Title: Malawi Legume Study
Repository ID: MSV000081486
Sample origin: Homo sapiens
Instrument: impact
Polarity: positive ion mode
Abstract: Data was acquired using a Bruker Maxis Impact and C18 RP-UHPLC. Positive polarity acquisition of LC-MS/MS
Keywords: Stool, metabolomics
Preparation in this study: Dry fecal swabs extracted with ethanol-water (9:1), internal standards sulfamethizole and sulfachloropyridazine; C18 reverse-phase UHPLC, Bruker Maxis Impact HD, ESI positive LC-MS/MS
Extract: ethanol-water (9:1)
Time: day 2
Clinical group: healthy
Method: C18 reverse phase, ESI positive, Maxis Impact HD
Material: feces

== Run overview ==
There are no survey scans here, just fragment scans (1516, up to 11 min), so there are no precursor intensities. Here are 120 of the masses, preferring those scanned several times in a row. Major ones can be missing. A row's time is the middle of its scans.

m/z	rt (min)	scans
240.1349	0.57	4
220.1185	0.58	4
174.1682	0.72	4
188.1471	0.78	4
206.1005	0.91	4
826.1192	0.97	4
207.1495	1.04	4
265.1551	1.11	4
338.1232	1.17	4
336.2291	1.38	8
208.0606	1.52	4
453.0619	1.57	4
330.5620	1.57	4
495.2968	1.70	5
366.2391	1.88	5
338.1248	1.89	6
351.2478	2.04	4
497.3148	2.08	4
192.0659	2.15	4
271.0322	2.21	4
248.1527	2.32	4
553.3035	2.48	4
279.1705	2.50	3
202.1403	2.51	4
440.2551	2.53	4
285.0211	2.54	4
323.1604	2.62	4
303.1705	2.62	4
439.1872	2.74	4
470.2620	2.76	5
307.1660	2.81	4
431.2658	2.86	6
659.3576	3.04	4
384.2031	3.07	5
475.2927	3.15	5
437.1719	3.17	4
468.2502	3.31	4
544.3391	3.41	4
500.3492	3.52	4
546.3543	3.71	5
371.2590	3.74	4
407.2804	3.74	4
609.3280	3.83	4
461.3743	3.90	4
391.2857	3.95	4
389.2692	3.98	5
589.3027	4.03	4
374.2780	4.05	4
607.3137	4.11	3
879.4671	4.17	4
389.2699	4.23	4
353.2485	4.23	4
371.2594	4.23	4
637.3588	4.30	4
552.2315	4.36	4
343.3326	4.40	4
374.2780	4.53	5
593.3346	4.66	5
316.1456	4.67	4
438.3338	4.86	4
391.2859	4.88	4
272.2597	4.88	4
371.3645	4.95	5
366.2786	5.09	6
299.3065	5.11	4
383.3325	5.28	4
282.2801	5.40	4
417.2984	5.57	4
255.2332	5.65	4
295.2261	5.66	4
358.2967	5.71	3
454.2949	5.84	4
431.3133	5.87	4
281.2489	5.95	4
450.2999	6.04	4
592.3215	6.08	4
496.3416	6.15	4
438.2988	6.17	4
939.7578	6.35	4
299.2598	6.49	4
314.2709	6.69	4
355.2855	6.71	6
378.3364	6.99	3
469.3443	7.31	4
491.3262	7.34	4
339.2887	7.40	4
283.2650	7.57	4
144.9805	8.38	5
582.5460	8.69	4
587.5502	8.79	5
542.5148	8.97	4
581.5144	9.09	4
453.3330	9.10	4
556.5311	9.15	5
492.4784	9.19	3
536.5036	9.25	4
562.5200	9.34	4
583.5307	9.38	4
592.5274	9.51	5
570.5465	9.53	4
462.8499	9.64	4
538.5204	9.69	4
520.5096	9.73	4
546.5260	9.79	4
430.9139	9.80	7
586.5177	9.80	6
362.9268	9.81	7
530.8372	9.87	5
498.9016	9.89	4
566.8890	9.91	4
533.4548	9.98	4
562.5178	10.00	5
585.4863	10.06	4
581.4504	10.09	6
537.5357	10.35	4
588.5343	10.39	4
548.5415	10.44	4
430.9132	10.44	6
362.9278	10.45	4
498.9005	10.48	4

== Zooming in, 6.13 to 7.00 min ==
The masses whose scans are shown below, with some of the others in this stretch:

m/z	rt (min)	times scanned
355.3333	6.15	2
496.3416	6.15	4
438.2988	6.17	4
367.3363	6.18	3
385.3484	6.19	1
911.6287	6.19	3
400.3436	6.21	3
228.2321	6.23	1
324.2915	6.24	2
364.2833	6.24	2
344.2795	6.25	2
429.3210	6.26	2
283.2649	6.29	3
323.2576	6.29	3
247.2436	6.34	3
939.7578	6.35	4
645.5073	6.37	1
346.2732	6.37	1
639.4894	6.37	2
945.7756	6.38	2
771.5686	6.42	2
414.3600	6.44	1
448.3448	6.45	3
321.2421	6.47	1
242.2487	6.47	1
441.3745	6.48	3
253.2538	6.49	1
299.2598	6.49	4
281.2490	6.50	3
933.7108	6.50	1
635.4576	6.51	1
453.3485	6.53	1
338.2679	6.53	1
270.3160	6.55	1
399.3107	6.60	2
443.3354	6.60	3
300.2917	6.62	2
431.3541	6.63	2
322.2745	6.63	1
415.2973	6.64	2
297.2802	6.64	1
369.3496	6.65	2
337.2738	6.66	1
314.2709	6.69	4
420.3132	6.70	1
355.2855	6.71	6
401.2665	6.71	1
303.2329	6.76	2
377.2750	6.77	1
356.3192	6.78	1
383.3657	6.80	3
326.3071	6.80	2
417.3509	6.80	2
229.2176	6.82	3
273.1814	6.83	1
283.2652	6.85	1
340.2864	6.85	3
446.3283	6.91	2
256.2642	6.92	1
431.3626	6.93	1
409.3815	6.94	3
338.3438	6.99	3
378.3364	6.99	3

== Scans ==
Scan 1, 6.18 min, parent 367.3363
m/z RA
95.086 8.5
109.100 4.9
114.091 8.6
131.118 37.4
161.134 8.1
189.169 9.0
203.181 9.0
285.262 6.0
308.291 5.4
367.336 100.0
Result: Best ion formula, uncertain: C27H43+. This scan alone may not settle the call.

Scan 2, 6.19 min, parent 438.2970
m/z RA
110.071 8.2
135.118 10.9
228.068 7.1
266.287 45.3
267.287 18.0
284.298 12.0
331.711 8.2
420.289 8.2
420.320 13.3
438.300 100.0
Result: The ion is C21H45NO6P+. This scan alone may not settle the call.

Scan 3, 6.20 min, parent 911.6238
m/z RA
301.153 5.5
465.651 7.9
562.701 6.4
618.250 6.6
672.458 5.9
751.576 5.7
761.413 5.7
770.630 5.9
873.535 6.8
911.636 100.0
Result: The ion is C45H92NaO16+. This ion alone may not settle the call.

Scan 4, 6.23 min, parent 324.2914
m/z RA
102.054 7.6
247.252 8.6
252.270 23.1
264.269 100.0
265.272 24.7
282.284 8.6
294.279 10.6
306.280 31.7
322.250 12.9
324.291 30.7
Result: The ion is C20H38NO2+. This scan alone may not settle the call. Estimated probability 0.96.
Assigned peaks:
  324.291 = precursor
  306.280 = C20H36NO+ (H2O lost)
  294.279 = C19H36NO+ (CH2O lost)
  264.269 = C18H34N+ (C2H4O2 lost)
  252.270 = C17H34N+ (C3H4O2 lost)
  102.054 = C4H8NO2+

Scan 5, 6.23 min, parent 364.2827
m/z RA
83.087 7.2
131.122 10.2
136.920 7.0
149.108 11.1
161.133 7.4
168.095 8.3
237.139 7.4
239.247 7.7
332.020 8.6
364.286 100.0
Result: The ion is C20H39NNaO3+. This ion alone may not settle the call.

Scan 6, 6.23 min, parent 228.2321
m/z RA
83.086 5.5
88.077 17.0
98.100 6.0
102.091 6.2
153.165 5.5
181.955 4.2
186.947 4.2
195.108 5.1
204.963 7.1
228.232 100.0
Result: Likely formula C14H29NO ([M+H]+, ion C14H30NO+). This scan alone may not settle the call. Estimated probability 0.89.
Assigned peaks:
  228.232 = precursor
  153.165 = C11H21+ (C3H9NO lost)
  102.091 = C5H12NO+ (C9H18 lost)
  88.077 = C4H10NO+ (C10H20 lost)
  83.086 = C6H11+ (C8H19NO lost)
Candidates for C14H29NO [M+H]+, with the chance of each:
  Tetradecanamide, CCCCCCCCCCCCCC(N)=O, p=0.35
  other, p=0.65

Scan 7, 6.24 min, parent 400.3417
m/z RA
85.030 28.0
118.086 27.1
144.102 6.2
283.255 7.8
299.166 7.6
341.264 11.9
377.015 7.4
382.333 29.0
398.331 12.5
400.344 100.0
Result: Best ion formula, uncertain: C23H46NO4+.

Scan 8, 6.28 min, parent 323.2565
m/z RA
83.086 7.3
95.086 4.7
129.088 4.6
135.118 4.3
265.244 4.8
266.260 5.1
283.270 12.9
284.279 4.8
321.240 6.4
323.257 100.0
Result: Best ion formula, uncertain: C20H35O3+. This scan alone may not settle the call.

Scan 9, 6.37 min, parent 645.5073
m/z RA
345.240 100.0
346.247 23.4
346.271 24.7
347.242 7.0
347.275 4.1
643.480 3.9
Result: Formula candidates: C35H69N2O8+, score 0.19.

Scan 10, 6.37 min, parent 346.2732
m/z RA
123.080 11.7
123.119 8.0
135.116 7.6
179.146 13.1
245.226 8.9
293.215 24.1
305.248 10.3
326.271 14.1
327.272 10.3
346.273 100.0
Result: Best ion formula, uncertain: C22H36NO2+. This scan alone may not settle the call.

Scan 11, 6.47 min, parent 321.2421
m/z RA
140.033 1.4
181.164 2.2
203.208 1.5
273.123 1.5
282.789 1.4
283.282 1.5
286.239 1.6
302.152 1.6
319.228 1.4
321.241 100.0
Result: The ion is C20H33O3+. This scan alone may not settle the call.

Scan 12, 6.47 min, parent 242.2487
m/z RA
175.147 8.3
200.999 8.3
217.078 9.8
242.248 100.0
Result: Best ion formula, uncertain: C15H32NO+. This scan alone may not settle the call.

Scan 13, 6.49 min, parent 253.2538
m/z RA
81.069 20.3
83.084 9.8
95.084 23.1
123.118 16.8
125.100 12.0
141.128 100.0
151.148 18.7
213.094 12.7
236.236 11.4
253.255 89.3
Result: Best ion formula, uncertain: C17H33O+. Estimated probability 0.78.
Assigned peaks:
  253.255 = precursor
  151.148 = C11H19+ (C6H14O lost)
  141.128 = C9H17O+ (C8H16 lost)
  123.118 = C9H15+ (C8H18O lost)
  83.084 = C6H11+ (C11H22O lost)
  81.069 = C6H9+ (C11H24O lost)

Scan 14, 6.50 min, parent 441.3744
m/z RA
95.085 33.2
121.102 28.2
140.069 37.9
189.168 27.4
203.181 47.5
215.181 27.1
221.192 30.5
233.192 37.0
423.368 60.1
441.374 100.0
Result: The ion is C30H49O2+. Estimated probability 0.98.
Assigned peaks:
  441.374 = precursor
  233.192 = C16H25O+
  221.192 = C15H25O+
  215.181 = C16H23+
  203.181 = C15H23+
  121.102 = C9H13+
  95.085 = C7H11+

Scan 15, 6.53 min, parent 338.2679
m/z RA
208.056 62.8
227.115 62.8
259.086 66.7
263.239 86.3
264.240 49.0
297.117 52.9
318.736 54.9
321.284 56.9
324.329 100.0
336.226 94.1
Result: Best ion formula, uncertain: C20H36NO3+. This scan alone may not settle the call.

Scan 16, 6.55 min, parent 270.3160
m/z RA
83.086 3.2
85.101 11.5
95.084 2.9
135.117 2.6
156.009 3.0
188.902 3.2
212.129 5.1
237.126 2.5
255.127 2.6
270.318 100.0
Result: The ion is C18H40N+.

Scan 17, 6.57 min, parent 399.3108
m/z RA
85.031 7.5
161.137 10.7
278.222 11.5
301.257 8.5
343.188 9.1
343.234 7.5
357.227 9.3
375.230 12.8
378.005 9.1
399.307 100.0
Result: The ion is C21H44NaO5+. This ion alone may not settle the call.

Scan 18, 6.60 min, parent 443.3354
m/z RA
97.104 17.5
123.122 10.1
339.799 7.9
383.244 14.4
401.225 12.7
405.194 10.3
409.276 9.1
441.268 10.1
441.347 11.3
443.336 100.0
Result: The ion is C23H48NaO6+. This ion alone may not settle the call.

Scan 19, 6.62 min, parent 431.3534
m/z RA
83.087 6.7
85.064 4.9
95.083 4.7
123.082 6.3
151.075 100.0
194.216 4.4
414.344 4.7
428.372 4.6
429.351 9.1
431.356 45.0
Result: Best ion formula, uncertain: C28H47O3+. Estimated probability 0.58.
Assigned peaks:
  151.075 = C9H11O2+
  123.082 = C8H11O+
  85.064 = C5H9O+
  83.087 = C6H11+

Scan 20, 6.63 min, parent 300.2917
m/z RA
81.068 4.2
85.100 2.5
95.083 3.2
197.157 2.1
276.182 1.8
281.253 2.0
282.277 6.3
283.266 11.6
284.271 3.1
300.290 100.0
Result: Tentatively Palmitoylethanolamide, CCCCCCCCCCCCCCCC(=O)NCCO or a related isomer (C18H37NO2, [M+H]+).

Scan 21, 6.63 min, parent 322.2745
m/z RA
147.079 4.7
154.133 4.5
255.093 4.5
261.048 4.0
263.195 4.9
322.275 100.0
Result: Elutes with scan 20, and the two masses fit one molecule, C18H37NO2, as [M+H]+ there and [M+Na]+ here. From this scan alone: Best ion formula, uncertain: C20H36NO2+. This scan alone may not settle the call.

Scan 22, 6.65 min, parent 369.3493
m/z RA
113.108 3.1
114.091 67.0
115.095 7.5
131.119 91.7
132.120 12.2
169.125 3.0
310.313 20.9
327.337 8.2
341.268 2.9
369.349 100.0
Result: Tentatively CCCCCCCCCCCCCCCC(=O)NCCCCNC(C)=O or a related isomer (C22H44N2O2, [M+H]+). The candidate was generated in silico. Estimated probability 0.76.
Assigned peaks:
  369.349 = precursor
  327.337 = C20H43N2O+ (C2H2O lost)
  310.313 = C20H40NO+ (C2H5NO lost)
  131.119 = C6H15N2O+
  114.091 = C6H12NO+

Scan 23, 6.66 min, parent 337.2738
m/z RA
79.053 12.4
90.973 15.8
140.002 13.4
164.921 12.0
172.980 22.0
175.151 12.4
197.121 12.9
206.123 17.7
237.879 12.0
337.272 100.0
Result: The ion is C21H37O3+. This scan alone may not settle the call.

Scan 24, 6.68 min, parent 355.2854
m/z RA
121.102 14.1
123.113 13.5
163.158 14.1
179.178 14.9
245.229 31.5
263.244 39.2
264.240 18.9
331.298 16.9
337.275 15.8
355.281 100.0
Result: The ion is C21H39O4+.

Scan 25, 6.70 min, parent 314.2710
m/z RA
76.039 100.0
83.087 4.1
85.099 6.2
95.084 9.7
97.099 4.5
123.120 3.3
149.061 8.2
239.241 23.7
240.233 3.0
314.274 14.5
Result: Tentatively N-palmitoylglycine, CCCCCCCCCCCCCCCC(=O)NCC(=O)O or a related isomer (C18H35NO3, [M+H]+). Estimated probability 0.52. Likely class: Carboxylic acids and derivatives. This scan alone may not settle the call.
Assigned peaks:
  83.087 = C6H11+
  76.039 = C2H6NO2+

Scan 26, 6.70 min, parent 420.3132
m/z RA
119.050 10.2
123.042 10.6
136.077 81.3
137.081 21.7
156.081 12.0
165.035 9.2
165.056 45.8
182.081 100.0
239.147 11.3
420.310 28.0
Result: Likely Tyr-C16:0, CCCCCCCCCCCCCCCC(=O)NC(Cc1ccc(O)cc1)C(=O)O or a close isomer (C25H41NO4, [M+H]+). Estimated probability 0.77. Likely class: Carboxylic acids and derivatives.
Assigned peaks:
  420.310 = precursor
  182.081 = C9H12NO3+
  165.056 = C9H9O3+
  156.081 = C11H10N+
  136.077 = C8H10NO+
  119.050 = C8H7O+

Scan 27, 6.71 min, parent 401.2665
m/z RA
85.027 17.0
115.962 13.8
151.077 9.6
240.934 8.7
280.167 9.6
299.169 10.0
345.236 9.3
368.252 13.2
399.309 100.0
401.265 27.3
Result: Best ion formula, uncertain: C23H38NaO4+. This ion alone may not settle the call.

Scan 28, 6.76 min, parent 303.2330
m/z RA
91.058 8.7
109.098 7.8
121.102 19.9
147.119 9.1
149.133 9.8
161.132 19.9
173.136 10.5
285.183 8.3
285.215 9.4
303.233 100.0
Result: Best ion formula, uncertain: C20H31O2+.

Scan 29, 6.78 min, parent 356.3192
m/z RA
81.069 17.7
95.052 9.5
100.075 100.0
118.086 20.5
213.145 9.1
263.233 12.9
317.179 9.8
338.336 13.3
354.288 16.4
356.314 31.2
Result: Likely formula C21H41NO3 ([M+H]+, ion C21H42NO3+). Estimated probability 0.76.
Assigned peaks:
  356.314 = precursor
  118.086 = C5H12NO2+
  100.075 = C5H10NO+
  81.069 = C6H9+

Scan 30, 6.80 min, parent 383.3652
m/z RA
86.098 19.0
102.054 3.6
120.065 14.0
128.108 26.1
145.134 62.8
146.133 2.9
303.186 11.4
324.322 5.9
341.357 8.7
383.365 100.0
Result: Likely formula C23H46N2O2 ([M+H]+, ion C23H47N2O2+). Estimated probability 0.81.
Assigned peaks:
  383.365 = precursor
  145.134 = C7H17N2O+
  128.108 = C7H14NO+
  102.054 = C4H8NO2+
  86.098 = C5H12N+
Candidates for C23H46N2O2 [M+H]+, with the chance of each:
  CCCCCCCCCCCCCCCC(=O)NCCCCCNC(C)=O (in silico), p=0.13
  other, p=0.87

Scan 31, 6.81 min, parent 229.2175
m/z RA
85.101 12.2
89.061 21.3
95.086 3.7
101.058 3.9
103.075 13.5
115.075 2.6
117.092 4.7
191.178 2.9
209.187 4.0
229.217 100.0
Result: Likely formula C14H28O2 ([M+H]+, ion C14H29O2+). Estimated probability 0.93.
Assigned peaks:
  229.217 = precursor
  117.092 = C6H13O2+ (C8H16 lost)
  115.075 = C6H11O2+ (C8H18 lost)
  103.075 = C5H11O2+ (C9H18 lost)
  101.058 = C5H9O2+ (C9H20 lost)
  95.086 = C7H11+
  85.101 = C6H13+ (C8H16O2 lost)

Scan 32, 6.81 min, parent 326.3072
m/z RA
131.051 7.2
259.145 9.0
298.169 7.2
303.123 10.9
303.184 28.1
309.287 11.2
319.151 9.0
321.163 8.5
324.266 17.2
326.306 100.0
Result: Best ion formula, uncertain: C20H40NO2+.

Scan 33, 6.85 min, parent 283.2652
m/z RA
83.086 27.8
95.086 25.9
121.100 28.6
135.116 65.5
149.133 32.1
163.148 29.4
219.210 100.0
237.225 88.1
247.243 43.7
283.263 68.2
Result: Likely formula C18H34O2 ([M+H]+, ion C18H35O2+). Estimated probability 0.81.
Assigned peaks:
  283.263 = precursor
  247.243 = C18H31+ (2 H2O lost)
  219.210 = C16H27+
  149.133 = C11H17+
  135.116 = C10H15+
  121.100 = C9H13+
  95.086 = C7H11+ (C11H24O2 lost)
  83.086 = C6H11+

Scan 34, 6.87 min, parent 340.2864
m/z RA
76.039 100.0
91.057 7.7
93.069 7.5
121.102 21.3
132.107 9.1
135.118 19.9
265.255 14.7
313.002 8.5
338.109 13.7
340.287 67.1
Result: Likely formula C20H37NO3 ([M+H]+, ion C20H38NO3+). Estimated probability 0.78. Likely class: Carboxylic acids and derivatives.
Assigned peaks:
  340.287 = precursor
  265.255 = C18H33O+ (C2H5NO2 lost)
  135.118 = C10H15+
  121.102 = C9H13+
  93.069 = C7H9+
  76.039 = C2H6NO2+

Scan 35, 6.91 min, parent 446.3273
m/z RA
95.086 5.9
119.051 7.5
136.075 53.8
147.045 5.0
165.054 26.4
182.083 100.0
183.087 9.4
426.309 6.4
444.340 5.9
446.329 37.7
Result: The ion is C27H44NO4+. This scan alone may not settle the call. Estimated probability 0.94.
Assigned peaks:
  446.329 = precursor
  182.083 = C9H12NO3+
  165.054 = C9H9O3+
  147.045 = C9H7O2+
  136.075 = C8H10NO+
  95.086 = C7H11+

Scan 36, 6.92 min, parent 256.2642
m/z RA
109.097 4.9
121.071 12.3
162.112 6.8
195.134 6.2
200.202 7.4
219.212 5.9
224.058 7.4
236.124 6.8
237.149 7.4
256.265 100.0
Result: Best ion formula, uncertain: C16H34NO+. This scan alone may not settle the call.

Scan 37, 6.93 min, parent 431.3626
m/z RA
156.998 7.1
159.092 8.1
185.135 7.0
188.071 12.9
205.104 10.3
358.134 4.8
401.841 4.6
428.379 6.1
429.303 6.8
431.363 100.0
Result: Best ion formula, uncertain: C25H48N2NaO2+. This ion alone may not settle the call.

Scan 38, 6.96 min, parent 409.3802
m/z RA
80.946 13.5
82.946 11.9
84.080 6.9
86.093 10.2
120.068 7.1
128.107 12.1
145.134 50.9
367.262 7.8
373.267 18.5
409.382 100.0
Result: Likely formula C25H48N2O2 ([M+H]+, ion C25H49N2O2+).

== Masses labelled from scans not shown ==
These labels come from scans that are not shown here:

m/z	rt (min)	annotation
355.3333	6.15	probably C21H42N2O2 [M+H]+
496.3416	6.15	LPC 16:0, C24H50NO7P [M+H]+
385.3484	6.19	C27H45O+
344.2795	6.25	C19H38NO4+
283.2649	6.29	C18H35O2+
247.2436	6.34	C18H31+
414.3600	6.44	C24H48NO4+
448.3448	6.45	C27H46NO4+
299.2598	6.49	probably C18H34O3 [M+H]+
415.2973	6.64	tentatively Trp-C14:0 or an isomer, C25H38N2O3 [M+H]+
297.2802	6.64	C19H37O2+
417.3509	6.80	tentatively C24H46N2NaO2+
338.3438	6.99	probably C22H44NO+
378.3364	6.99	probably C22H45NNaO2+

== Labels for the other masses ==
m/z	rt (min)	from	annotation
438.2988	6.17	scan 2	probably C21H45NO6P+
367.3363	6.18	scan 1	tentatively C27H43+
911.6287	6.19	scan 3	probably C45H92NaO16+
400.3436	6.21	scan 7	tentatively C23H46NO4+
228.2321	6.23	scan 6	probably C14H29NO [M+H]+
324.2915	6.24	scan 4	probably C20H38NO2+
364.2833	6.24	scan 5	probably C20H39NNaO3+
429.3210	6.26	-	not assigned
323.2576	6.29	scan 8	tentatively C20H35O3+
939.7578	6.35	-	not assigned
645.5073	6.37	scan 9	not assigned
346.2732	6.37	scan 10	tentatively C22H36NO2+
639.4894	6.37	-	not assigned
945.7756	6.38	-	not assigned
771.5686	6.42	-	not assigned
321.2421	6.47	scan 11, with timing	probably C20H33O3+, though it may just be [M+Na]+ of the molecule that gives 299.2598 (C18H34O3)
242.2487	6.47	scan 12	tentatively C15H32NO+
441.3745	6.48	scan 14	C30H49O2+
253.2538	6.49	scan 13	tentatively C17H33O+
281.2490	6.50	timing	probably [M+H-H2O]+ of the molecule that gives 299.2598 (C18H34O3)
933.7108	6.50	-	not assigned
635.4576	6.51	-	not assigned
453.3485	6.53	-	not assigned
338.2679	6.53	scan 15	tentatively C20H36NO3+
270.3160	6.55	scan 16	probably C18H40N+
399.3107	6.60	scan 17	probably C21H44NaO5+
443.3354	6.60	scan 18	probably C23H48NaO6+
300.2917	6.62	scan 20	tentatively Palmitoylethanolamide or an isomer, C18H37NO2 [M+H]+
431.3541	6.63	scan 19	tentatively C28H47O3+
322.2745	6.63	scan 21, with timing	tentatively C20H36NO2+, though it may just be [M+Na]+ of the molecule that gives 300.2917 (tentatively Palmitoylethanolamide or an isomer)
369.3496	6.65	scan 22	tentatively CCCCCCCCCCCCCCCC(=O)NCCCCNC(C)=O or an isomer, C22H44N2O2 [M+H]+
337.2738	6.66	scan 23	probably C21H37O3+
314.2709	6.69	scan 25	tentatively N-palmitoylglycine or an isomer, C18H35NO3 [M+H]+
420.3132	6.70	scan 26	likely Tyr-C16:0 or an isomer, C25H41NO4 [M+H]+
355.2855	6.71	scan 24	probably C21H39O4+
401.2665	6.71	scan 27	tentatively C23H38NaO4+
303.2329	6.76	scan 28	tentatively C20H31O2+
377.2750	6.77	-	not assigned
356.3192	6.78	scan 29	probably C21H41NO3 [M+H]+
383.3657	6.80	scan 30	probably C23H46N2O2 [M+H]+
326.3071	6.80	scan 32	tentatively C20H40NO2+
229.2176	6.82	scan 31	probably C14H28O2 [M+H]+
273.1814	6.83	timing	probably [M+2Na-H]+ of the molecule that gives 229.2176 (C14H28O2)
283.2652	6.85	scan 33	probably C18H34O2 [M+H]+
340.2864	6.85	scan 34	probably C20H37NO3 [M+H]+
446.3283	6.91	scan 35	probably C27H44NO4+
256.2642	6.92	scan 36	tentatively C16H34NO+
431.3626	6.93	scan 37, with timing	probably [M+Na]+ of the molecule that gives 409.3815 (C25H48N2O2)
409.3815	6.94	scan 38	probably C25H48N2O2 [M+H]+

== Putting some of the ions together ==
- At 6.49 min, 2 masses probably come from one molecule, C18H34O3: 299.2598 [M+H]+ and 281.2490 [M+H-H2O]+.
- At 6.82 min, 2 masses probably come from one molecule, C14H28O2: 229.2176 [M+H]+ and 273.1814 [M+2Na-H]+.
- At 6.94 min, 2 masses probably come from one molecule, C25H48N2O2: 409.3815 [M+H]+ and 431.3626 [M+Na]+.